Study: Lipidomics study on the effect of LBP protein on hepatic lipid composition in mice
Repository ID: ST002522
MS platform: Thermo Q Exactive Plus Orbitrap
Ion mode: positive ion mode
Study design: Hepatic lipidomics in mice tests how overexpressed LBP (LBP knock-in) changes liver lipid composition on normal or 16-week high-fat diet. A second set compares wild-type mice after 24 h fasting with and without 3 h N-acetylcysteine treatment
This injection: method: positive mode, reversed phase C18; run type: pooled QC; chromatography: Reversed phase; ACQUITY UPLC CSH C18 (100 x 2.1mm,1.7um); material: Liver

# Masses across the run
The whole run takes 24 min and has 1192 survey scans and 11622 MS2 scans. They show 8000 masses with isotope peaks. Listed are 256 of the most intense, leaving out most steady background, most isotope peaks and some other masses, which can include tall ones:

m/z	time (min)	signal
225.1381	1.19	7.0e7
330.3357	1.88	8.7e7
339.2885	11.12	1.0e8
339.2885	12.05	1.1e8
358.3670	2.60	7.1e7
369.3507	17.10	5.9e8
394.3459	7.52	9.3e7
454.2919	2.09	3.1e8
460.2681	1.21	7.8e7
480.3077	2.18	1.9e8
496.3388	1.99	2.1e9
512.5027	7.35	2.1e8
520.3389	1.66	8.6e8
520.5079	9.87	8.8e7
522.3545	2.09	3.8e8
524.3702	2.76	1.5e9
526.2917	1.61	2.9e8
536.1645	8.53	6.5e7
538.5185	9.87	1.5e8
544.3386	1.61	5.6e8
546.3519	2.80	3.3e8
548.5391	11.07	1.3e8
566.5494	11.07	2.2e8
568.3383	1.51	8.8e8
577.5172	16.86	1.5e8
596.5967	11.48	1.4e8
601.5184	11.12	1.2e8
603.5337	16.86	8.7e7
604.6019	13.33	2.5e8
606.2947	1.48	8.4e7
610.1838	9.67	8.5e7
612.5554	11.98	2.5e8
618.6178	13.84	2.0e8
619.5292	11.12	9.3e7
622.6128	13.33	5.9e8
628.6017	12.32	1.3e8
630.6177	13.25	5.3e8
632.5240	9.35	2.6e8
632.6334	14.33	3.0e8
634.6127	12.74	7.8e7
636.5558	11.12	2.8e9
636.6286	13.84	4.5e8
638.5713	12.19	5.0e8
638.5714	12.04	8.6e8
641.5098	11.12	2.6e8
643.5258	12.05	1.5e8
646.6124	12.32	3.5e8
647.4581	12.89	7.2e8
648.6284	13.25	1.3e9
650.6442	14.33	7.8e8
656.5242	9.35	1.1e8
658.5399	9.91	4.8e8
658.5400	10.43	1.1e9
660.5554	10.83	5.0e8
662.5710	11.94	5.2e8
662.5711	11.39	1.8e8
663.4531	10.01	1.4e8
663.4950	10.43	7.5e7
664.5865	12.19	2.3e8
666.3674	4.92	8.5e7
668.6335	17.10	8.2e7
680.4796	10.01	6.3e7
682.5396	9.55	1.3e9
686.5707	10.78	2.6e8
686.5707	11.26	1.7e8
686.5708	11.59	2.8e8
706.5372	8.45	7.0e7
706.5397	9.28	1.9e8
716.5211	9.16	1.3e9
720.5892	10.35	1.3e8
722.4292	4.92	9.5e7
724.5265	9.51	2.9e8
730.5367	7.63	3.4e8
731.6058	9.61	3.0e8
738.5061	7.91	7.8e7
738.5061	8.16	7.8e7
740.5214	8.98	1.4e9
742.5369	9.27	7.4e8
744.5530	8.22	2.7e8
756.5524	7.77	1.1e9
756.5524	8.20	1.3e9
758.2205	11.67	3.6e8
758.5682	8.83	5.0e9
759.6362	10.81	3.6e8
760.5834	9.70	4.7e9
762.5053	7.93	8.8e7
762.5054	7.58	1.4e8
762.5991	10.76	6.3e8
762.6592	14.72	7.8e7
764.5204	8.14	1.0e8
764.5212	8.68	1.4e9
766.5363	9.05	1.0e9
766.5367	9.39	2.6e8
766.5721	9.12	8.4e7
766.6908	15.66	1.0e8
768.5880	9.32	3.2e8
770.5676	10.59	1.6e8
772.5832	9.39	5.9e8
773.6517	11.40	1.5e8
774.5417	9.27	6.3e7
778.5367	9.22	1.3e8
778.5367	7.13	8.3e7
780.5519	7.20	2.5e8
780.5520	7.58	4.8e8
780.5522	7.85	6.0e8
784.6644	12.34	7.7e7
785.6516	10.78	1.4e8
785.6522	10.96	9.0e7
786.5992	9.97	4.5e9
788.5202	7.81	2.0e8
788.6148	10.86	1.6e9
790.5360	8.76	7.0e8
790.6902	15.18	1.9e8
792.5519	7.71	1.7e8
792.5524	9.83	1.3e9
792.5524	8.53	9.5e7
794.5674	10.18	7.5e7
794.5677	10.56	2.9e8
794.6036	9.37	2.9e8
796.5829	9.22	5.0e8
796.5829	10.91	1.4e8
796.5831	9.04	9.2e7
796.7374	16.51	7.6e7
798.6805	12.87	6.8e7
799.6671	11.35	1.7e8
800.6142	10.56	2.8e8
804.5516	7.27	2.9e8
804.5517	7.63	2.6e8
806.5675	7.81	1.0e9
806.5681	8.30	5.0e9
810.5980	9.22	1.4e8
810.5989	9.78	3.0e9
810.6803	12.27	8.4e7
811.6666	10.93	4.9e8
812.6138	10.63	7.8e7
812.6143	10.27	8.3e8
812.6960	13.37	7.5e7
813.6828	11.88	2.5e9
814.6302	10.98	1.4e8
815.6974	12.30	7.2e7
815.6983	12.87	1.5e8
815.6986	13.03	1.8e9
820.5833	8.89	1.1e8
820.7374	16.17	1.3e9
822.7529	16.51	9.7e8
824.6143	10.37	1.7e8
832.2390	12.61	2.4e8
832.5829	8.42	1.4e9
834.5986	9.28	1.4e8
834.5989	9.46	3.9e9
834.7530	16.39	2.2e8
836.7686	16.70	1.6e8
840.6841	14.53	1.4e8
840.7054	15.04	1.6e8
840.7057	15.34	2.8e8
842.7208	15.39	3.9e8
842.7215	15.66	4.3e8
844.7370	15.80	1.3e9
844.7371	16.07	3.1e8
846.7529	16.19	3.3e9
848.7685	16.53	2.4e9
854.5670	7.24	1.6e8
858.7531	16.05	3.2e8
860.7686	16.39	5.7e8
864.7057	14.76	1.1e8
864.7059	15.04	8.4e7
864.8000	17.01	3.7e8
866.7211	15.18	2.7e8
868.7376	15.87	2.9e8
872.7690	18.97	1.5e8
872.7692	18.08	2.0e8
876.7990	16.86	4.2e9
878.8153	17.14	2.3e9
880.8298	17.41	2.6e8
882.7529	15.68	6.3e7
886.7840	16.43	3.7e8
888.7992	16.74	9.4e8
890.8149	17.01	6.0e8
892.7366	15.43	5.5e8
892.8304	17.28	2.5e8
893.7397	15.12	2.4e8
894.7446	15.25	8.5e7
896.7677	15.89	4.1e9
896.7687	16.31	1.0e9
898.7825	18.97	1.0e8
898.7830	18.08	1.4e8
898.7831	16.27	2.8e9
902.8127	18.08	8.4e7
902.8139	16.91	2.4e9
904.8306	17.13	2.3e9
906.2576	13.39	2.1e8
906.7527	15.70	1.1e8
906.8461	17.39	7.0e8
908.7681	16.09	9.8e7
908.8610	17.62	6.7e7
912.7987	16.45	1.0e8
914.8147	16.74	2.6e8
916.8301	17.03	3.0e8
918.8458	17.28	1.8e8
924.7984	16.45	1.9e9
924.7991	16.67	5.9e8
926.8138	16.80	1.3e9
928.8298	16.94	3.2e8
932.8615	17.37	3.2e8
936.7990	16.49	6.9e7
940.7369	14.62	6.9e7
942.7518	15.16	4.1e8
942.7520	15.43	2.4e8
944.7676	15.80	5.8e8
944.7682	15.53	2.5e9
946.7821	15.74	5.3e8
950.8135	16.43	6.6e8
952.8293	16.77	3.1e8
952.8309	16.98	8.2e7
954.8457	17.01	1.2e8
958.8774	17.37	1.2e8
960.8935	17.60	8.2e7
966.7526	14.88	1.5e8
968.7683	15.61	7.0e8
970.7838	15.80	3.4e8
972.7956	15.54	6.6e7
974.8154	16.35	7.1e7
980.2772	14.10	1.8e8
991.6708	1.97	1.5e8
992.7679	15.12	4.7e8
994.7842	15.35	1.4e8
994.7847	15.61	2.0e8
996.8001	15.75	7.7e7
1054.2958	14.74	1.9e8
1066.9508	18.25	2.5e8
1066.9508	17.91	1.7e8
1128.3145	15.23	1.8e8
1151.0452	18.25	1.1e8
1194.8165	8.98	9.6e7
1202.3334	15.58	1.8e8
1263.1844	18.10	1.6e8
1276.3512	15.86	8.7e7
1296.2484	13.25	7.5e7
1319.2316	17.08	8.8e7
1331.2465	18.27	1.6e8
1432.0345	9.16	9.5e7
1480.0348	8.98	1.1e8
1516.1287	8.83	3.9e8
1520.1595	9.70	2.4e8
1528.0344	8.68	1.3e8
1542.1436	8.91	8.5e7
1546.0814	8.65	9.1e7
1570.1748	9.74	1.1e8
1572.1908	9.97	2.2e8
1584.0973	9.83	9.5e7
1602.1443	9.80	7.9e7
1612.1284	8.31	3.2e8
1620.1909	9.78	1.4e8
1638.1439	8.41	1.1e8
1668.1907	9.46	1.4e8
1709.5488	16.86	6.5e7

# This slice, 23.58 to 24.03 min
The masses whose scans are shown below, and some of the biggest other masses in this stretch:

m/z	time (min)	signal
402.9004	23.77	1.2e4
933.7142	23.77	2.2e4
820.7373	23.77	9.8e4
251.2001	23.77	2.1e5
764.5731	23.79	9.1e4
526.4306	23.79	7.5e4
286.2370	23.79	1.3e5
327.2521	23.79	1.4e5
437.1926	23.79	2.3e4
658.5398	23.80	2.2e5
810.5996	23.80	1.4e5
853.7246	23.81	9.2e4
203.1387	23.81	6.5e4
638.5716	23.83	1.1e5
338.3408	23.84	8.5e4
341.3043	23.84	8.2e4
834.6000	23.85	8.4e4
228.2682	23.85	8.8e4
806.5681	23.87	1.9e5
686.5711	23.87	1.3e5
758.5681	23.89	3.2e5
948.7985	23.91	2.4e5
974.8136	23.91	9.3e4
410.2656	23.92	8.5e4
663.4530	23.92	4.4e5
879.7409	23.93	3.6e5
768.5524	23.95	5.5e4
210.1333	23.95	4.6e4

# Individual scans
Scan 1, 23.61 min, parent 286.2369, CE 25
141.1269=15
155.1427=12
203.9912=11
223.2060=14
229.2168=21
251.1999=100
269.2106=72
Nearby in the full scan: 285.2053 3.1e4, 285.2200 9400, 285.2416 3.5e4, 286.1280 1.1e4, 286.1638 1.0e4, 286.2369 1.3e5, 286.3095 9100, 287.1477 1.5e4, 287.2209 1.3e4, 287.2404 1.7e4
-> Ion C16H32NO3+, likely [M+NH4]+ of C16H28O3; structure open.
Assigned peaks:
  141.1269: C9H17O+
  155.1427: C10H19O+
  223.2060: C15H27O+ loss of CH5NO2
  229.2168: C14H29O2+ loss of C2H3NO
  251.1999: C16H27O2+ loss of H2O + NH3
  269.2106: C16H29O3+ loss of NH3

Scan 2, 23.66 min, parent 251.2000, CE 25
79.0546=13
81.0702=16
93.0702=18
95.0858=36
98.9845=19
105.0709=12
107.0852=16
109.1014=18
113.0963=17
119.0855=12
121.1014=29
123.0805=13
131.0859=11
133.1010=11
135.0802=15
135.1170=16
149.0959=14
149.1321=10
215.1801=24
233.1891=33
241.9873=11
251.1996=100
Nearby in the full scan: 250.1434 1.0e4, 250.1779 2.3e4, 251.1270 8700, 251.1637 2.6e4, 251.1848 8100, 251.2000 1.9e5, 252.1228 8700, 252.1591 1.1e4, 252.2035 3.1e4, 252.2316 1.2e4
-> The ion is C16H27O2+.
Assigned peaks:
  79.0546: C6H7+
  81.0702: C6H9+
  93.0702: C7H9+
  95.0858: C7H11+
  105.0709: C8H9+
  107.0852: C8H11+
  109.1014: C8H13+
  113.0963: C7H13O+
  119.0855: C9H11+
  121.1014: C9H13+
  123.0805: C8H11O+
  131.0859: C10H11+
  133.1010: C10H13+
  135.0802: C9H11O+
  135.1170: C10H15+
  149.0959: C10H13O+
  149.1321: C11H17+
  215.1801: C16H23+ loss of 2 H2O
  251.1996: C16H27O2+ (precursor)

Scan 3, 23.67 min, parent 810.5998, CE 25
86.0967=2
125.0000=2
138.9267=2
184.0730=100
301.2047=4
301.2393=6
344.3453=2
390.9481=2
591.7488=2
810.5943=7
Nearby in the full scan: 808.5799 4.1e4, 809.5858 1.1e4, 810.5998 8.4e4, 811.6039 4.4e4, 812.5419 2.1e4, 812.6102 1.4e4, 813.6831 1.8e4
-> Fragments are those of a phosphatidylcholine. Mass fits PC 38:4, C46H84NO8P, as [M+H]+.
Assigned peaks:
  184.0730: C5H15NO4P+
  301.2393: C17H33O4+
  810.5943: C46H85NO8P+ (precursor)

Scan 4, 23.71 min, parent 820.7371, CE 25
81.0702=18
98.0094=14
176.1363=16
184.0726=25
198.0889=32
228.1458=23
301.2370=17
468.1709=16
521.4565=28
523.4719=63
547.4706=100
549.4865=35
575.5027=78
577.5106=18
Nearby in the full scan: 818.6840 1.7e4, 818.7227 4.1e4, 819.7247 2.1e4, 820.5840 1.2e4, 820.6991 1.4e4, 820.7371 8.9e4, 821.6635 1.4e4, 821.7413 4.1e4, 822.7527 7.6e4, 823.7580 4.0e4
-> Level 3: TG 48:2 | C51H94O6 | [M+NH4]+. Sum composition; the individual chains are not resolved.
Assigned peaks:
  81.0702: C6H9+
  198.0889: C10H14O4+•
  301.2370: C17H33O4+
  521.4565: C33H61O4+
  523.4719: C33H63O4+
  547.4706: C35H63O4+
  549.4865: C35H65O4+
  575.5027: C37H67O4+

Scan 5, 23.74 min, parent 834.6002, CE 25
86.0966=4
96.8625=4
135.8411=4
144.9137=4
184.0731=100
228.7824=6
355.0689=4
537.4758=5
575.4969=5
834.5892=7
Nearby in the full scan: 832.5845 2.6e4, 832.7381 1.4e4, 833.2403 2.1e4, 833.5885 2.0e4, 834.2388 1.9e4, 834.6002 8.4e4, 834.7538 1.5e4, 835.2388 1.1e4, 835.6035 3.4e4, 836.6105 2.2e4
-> Lipid: PC 40:6 (C48H84NO8P, [M+H]+).
Assigned peaks:
  86.0966: C5H12N+
  184.0731: C5H15NO4P+

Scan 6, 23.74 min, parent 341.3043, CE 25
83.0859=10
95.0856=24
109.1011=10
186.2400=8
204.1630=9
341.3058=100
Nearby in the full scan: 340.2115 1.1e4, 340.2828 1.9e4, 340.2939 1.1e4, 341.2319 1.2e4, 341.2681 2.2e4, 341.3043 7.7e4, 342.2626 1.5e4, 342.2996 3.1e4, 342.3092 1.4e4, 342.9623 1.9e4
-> The ion is C21H41O3+. May be an in-source fragment.
Assigned peaks:
  83.0859: C6H11+
  95.0856: C7H11+
  109.1011: C8H13+
  341.3058: C21H41O3+ (precursor)

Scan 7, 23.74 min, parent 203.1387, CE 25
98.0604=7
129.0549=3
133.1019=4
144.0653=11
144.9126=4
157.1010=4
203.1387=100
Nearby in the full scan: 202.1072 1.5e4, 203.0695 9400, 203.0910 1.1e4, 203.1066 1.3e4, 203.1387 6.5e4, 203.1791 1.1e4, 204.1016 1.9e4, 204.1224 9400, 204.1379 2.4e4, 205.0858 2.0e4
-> The ion is C9H19N2O3+.
Assigned peaks:
  98.0604: C5H8NO+
  129.0549: C6H9O3+ loss of C3H10N2
  144.0653: C6H10NO3+ loss of C3H9N
  203.1387: C9H19N2O3+ (precursor)
Possible structures for C9H19N2O3 [M]+ (probability):
  C[N+](C)(C)CCCC(=O)NCC(=O)O (in silico), p=12%
  CC(NC(=O)CC[N+](C)(C)C)C(=O)O (in silico), p=5%
  C[N+](C)(C)CC(=O)NCCCC(=O)O (in silico), p=3%
  none of these, p=80%

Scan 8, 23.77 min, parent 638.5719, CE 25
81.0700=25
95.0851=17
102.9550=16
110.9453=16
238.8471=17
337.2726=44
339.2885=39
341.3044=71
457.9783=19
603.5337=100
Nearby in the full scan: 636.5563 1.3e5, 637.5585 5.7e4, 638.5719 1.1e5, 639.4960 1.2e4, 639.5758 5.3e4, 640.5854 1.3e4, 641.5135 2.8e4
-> Level 3: DG 36:2 | C39H72O5 | [M+NH4]+. Only the total of carbons and double bonds is known.
Assigned peaks:
  81.0700: C6H9+
  95.0851: C7H11+
  339.2885: C21H39O3+
  341.3044: C21H41O3+
  603.5337: C39H71O4+ loss of H2O + NH3

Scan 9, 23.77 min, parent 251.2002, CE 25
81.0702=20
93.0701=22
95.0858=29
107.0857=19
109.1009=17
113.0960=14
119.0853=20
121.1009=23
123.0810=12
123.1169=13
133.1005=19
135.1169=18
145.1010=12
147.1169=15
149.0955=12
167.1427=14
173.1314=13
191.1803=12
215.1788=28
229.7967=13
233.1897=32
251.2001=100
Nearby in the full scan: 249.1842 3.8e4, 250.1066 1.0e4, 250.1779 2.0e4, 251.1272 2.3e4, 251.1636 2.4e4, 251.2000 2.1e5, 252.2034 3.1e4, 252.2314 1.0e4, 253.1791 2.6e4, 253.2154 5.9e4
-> The ion is C16H27O2+.
Assigned peaks:
  81.0702: C6H9+
  93.0701: C7H9+
  95.0858: C7H11+
  107.0857: C8H11+
  109.1009: C8H13+
  113.0960: C7H13O+
  119.0853: C9H11+
  121.1009: C9H13+
  123.0810: C8H11O+
  123.1169: C9H15+
  133.1005: C10H13+
  135.1169: C10H15+
  147.1169: C11H15+
  149.0955: C10H13O+
  167.1427: C11H19O+ loss of C5H8O
  191.1803: C14H23+ loss of C2H4O2
  233.1897: C16H25O+ loss of H2O
  251.2001: C16H27O2+ (precursor)

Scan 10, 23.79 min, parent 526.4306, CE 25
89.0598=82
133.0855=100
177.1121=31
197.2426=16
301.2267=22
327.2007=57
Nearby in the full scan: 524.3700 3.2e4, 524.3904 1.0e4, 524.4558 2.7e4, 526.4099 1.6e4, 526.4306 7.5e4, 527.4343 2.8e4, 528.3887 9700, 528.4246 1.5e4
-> Ion C27H60NO8+, likely [M+NH4]+ of C27H56O8; structure open. Class: Organooxygen compounds.
Assigned peaks:
  327.2007: C14H31O8+
Possible structures for C27H56O8 [M+NH4]+ (probability):
  CCCCCCCCCCCCCOCCOCCOCCOCCOCCOCCOCCO, p=19%
  CCCCCCCCCCCC(C)OCCOCCOCCOCCOCCOCCOCCO (in silico), p=10%
  none of these, p=71%

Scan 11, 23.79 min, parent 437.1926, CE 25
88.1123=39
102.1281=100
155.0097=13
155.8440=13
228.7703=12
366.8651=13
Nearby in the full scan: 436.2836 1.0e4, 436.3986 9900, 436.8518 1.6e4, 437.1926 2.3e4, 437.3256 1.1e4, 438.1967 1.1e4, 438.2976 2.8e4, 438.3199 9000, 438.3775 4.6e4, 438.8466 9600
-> Ion formula probably C24H30NaO6+. This ion alone may not settle the call. Some main peaks are unassigned, so the spectrum may be mixed. The spectrum may be mixed.

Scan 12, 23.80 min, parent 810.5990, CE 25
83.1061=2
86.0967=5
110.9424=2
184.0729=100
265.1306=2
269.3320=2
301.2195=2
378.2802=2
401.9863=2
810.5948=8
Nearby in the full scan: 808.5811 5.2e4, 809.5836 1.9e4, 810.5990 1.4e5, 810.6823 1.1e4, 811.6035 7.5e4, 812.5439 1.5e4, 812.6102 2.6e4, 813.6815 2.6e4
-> [M+H]+ of PC 38:4, C46H84NO8P (rule-based lipid annotation). Sum composition; the individual chains are not resolved.
Assigned peaks:
  86.0967: C5H12N+
  184.0729: C5H15NO4P+
  810.5948: C46H85NO8P+ (precursor)

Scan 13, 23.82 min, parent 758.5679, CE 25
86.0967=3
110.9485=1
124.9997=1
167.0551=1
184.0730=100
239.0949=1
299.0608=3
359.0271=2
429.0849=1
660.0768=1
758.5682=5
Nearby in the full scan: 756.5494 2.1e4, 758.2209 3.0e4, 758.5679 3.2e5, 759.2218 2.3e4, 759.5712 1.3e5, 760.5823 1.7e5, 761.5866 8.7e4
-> [M+H]+ of PC 34:2, C42H80NO8P (rule-based lipid annotation).
Assigned peaks:
  184.0730: C5H15NO4P+
  758.5682: C42H81NO8P+ (precursor)

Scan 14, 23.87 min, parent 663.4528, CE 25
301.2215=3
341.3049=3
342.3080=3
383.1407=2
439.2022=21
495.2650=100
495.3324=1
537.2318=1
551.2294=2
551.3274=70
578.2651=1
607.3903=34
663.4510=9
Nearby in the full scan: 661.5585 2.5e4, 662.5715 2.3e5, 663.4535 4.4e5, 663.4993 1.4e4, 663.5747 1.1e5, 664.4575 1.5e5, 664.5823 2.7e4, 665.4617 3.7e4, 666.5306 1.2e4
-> Level 2: Tris(2,4-di-tert-butylphenyl)phosphate | C42H63O4P | [M+H]+ | CC(C)(C)c1ccc(OP(=O)(Oc2ccc(C(C)(C)C)cc2C(C)(C)C)Oc2ccc(C(C)(C)C)cc2C(C)(C)C)c(C(C)(C)C)c1.
Assigned peaks:
  383.1407: C22H24O4P+
  439.2022: C26H32O4P+
  495.2650: C30H40O4P+
  551.3274: C34H48O4P+
  607.3903: C38H56O4P+ loss of C4H8
  663.4510: C42H64O4P+ (precursor)

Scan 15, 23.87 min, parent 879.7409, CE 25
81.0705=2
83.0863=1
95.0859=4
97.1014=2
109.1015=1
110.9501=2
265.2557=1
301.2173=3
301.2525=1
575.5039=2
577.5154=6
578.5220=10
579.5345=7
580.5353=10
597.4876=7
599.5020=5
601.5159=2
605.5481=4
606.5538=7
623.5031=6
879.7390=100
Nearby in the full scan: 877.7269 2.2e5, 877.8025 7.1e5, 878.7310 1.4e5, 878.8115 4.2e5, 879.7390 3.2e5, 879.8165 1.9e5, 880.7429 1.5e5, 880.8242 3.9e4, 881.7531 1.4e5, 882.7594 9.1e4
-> The ion is C55H100NaO6+. This scan alone may not settle the call.
Assigned peaks:
  81.0705: C6H9+
  83.0863: C6H11+
  95.0859: C7H11+
  97.1014: C7H13+
  109.1015: C8H13+
  301.2173: C20H29O2+
  301.2525: C21H33O+
  577.5154: C35H70NaO4+
  601.5159: C37H70NaO4+
  605.5481: C37H74NaO4+
  623.5031: C39H68NaO4+
  879.7390: C55H100NaO6+ (precursor)

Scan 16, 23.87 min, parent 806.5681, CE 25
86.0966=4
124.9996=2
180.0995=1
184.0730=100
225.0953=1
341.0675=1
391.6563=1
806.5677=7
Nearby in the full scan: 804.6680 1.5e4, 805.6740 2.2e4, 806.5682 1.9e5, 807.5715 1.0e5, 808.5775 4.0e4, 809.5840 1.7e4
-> Lipid: PC 38:6 (C46H80NO8P, [M+H]+). Only the total of carbons and double bonds is known.
Assigned peaks:
  86.0966: C5H12N+
  184.0730: C5H15NO4P+
  806.5677: C46H81NO8P+ (precursor)

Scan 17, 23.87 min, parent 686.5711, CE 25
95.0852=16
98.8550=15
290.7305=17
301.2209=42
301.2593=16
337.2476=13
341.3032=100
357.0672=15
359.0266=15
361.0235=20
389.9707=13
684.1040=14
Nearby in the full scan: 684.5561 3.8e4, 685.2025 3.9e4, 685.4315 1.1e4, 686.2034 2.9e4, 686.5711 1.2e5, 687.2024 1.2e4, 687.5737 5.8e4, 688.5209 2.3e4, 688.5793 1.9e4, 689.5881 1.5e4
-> Ion formula probably C43H76NO5+. This scan alone may not settle the call.

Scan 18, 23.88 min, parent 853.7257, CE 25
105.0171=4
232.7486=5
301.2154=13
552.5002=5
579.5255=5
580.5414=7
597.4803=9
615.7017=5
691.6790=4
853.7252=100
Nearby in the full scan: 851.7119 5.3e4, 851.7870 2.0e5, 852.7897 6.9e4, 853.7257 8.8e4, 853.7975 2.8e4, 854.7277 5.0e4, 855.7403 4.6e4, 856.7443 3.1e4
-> Ion formula probably C55H97O6+.

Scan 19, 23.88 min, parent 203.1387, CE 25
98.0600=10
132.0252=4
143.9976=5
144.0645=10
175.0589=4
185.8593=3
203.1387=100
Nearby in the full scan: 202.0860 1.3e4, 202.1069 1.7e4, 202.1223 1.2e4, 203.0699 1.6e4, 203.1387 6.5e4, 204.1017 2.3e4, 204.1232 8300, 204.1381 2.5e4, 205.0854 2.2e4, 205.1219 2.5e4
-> The ion is C9H19N2O3+. This scan alone may not settle the call.

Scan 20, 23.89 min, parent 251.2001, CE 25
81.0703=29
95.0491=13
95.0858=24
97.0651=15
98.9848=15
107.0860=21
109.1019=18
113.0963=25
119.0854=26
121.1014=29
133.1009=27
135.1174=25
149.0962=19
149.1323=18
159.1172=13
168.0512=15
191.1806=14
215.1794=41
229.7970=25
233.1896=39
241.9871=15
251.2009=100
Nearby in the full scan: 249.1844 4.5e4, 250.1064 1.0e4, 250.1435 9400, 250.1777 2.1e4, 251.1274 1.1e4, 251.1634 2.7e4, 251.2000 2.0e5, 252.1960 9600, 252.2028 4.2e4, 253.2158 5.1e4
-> The ion is C16H27O2+.
Assigned peaks:
  81.0703: C6H9+
  95.0491: C6H7O+
  95.0858: C7H11+
  97.0651: C6H9O+
  107.0860: C8H11+
  109.1019: C8H13+
  113.0963: C7H13O+
  119.0854: C9H11+
  121.1014: C9H13+
  133.1009: C10H13+
  135.1174: C10H15+
  149.0962: C10H13O+
  149.1323: C11H17+
  191.1806: C14H23+ loss of C2H4O2
  215.1794: C16H23+ loss of 2 H2O
  233.1896: C16H25O+ loss of H2O
  251.2009: C16H27O2+ (precursor)

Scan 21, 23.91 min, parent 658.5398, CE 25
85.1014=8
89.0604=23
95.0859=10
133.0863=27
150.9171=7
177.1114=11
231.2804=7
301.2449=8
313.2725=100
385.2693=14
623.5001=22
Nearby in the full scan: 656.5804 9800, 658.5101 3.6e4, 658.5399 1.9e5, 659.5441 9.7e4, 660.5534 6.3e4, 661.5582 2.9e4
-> The ion is C41H72NO5+. This scan alone may not settle the call.

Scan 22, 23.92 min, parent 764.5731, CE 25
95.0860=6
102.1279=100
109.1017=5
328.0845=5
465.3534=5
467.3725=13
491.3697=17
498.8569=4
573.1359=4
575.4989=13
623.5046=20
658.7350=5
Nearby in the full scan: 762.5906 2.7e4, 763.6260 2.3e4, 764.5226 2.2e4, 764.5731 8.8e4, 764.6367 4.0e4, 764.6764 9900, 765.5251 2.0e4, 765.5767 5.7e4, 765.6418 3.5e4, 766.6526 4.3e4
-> Low-mass fragments fit 109.1017 C8H13+, 102.1279 C6H16N+, 95.0860 C7H11+. No confident formula. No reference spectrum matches.

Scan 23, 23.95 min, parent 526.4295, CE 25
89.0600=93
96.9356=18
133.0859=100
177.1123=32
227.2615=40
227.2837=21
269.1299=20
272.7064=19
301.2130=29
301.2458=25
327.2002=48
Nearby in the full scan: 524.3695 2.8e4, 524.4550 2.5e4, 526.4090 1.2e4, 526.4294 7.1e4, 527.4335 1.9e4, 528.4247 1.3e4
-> Ion formula probably C27H60NO8+. This spectrum alone may not be enough to confirm it.

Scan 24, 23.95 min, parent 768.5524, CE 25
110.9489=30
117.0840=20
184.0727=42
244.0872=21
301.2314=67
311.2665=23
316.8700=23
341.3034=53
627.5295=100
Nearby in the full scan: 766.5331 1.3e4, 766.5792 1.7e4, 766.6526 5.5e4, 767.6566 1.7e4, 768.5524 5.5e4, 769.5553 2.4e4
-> The ion is C43H79NO8P+.

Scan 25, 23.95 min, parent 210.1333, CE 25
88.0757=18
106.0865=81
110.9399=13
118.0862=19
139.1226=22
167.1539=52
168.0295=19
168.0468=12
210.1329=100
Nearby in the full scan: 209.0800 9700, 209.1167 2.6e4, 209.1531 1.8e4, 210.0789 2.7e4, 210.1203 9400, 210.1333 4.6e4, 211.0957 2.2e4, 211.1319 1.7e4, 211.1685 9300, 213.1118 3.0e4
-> Tentatively bis-tris, OCCN(CCO)C(CO)(CO)CO (C8H19NO5, [M+H]+). Class: Organonitrogen compounds.
Assigned peaks:
  88.0757: C4H10NO+
  106.0865: C4H12NO2+
  118.0862: C5H12NO2+ loss of C3H8O3
  210.1329: C8H20NO5+ (precursor)
Possible structures for C8H19NO5 [M+H]+ (probability):
  bis-tris, OCCN(CCO)C(CO)(CO)CO, p=62%
  none of these, p=38%

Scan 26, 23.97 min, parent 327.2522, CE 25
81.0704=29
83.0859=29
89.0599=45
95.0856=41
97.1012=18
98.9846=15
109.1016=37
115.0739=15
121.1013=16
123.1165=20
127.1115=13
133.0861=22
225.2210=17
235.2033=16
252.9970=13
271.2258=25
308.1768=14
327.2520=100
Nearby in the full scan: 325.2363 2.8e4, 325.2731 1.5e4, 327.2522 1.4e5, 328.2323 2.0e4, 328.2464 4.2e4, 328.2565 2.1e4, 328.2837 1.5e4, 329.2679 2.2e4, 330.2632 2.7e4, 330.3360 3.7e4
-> Ion formula probably C19H35O4+.
Assigned peaks:
  81.0704: C6H9+
  83.0859: C6H11+
  95.0856: C7H11+
  97.1012: C7H13+
  109.1016: C8H13+
  121.1013: C9H13+
  123.1165: C9H15+
  127.1115: C8H15O+
  225.2210: C15H29O+
  327.2520: C19H35O4+ (precursor)

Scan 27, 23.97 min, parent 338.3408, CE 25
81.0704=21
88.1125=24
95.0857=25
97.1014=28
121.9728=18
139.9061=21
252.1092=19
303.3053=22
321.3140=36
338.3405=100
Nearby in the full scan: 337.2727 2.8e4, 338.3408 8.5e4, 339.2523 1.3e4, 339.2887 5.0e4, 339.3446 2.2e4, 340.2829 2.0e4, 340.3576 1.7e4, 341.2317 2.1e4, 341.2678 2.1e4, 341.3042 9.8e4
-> Ion C22H44NO+, likely [M+H]+ of C22H43NO; structure open.
Assigned peaks:
  81.0704: C6H9+
  88.1125: C5H14N+
  95.0857: C7H11+
  97.1014: C7H13+
  303.3053: C22H39+ loss of H2O + NH3
  338.3405: C22H44NO+ (precursor)

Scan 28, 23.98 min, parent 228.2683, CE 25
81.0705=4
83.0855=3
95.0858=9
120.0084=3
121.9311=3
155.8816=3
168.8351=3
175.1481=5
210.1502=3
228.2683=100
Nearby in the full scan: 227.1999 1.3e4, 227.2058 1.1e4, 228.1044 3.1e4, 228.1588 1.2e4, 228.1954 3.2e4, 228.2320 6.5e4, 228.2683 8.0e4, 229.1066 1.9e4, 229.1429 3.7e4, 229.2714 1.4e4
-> Ion formula probably C15H34N+. The spectrum may be mixed.

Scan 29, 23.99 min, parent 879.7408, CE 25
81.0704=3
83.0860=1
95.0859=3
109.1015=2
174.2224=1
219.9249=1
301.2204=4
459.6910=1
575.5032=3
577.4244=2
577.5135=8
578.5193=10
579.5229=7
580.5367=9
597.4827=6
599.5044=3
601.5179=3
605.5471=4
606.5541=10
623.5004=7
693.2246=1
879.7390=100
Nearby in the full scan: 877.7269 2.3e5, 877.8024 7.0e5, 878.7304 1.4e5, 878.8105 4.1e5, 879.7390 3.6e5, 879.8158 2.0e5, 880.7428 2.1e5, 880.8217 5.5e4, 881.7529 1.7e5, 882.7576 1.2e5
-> The ion is C55H100NaO6+. This scan alone may not settle the call.

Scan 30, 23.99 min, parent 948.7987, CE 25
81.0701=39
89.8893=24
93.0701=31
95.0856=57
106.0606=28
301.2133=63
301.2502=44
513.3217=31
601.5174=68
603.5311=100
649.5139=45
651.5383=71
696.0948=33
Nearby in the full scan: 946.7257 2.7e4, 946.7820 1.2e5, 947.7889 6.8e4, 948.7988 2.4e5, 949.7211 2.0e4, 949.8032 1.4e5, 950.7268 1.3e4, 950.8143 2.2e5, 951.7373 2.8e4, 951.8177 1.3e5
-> The ion is C61H106NO6+.

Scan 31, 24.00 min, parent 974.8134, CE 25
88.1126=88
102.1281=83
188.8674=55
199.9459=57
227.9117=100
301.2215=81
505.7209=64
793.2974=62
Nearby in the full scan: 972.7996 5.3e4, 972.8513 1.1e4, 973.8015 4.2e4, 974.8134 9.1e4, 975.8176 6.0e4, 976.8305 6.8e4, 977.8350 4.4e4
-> Ion formula probably C63H108NO6+. Some main peaks are unassigned, so the spectrum may be mixed.

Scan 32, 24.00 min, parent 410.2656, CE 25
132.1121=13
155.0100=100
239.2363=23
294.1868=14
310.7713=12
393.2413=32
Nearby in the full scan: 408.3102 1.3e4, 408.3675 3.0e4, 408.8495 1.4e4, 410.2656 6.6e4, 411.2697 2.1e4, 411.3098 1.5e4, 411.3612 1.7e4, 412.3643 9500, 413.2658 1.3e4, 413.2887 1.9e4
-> [M+NH4]+ of C19H37O6P; a weak lead is CPA(16:0/0:0), CCCCCCCCCCCCCCCC(=O)OCC1COP(=O)(O)O1 or something close to it. This scan alone may not settle the call.
Assigned peaks:
  155.0100: C3H8O5P+
  239.2363: C16H31O+
  393.2413: C19H38O6P+ loss of NH3

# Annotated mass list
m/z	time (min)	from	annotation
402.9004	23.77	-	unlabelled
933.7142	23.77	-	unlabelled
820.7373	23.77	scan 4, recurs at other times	TG 48:2, C51H94O6 [M+NH4]+ (perhaps background, or a peak's tail)
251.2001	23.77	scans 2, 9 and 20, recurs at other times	C16H27O2+ (perhaps background, or a peak's tail)
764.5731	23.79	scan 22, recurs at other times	unlabelled (perhaps background, or a peak's tail)
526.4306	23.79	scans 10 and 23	probably C27H56O8 [M+NH4]+
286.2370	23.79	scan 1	probably C16H28O3 [M+NH4]+
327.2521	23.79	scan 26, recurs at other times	tentatively C19H35O4+ (perhaps background, or a peak's tail)
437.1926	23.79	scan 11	tentatively C24H30NaO6+ (the spectrum may be mixed)
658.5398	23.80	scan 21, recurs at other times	probably C41H72NO5+ (perhaps background, or a peak's tail)
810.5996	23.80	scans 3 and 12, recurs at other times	PC 38:4, C46H84NO8P [M+H]+ (perhaps background, or a peak's tail)
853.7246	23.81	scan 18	tentatively C55H97O6+
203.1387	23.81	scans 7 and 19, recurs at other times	C9H19N2O3+ (perhaps background, or a peak's tail)
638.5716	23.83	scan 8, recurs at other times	DG 36:2, C39H72O5 [M+NH4]+ (perhaps background, or a peak's tail)
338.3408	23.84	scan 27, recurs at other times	probably C22H43NO [M+H]+ (perhaps background, or a peak's tail)
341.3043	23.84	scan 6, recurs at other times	C21H41O3+ (perhaps background, or a peak's tail)
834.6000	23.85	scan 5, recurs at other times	PC 40:6, C48H84NO8P [M+H]+ (perhaps background, or a peak's tail)
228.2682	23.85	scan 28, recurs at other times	tentatively C15H34N+ (the spectrum may be mixed) (perhaps background, or a peak's tail)
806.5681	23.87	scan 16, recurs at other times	PC 38:6, C46H80NO8P [M+H]+ (perhaps background, or a peak's tail)
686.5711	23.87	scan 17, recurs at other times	tentatively C43H76NO5+ (perhaps background, or a peak's tail)
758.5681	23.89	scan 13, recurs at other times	PC 34:2, C42H80NO8P [M+H]+ (perhaps background, or a peak's tail)
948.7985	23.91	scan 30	probably C61H106NO6+
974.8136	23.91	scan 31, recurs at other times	tentatively C63H108NO6+ (the spectrum may be mixed) (perhaps background, or a peak's tail)
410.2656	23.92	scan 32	tentatively CPA(16:0/0:0) or an isomer, C19H37O6P [M+NH4]+
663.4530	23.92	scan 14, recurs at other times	putatively Tris(2,4-di-tert-butylphenyl)phosphate, C42H63O4P [M+H]+, usually a lab contaminant (perhaps background, or a peak's tail)
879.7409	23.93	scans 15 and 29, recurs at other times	probably C55H100NaO6+ (perhaps background, or a peak's tail)
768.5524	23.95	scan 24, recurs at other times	probably C43H79NO8P+ (perhaps background, or a peak's tail)
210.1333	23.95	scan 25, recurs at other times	tentatively bis-tris, C8H19NO5 [M+H]+, usually a lab contaminant (perhaps background, or a peak's tail)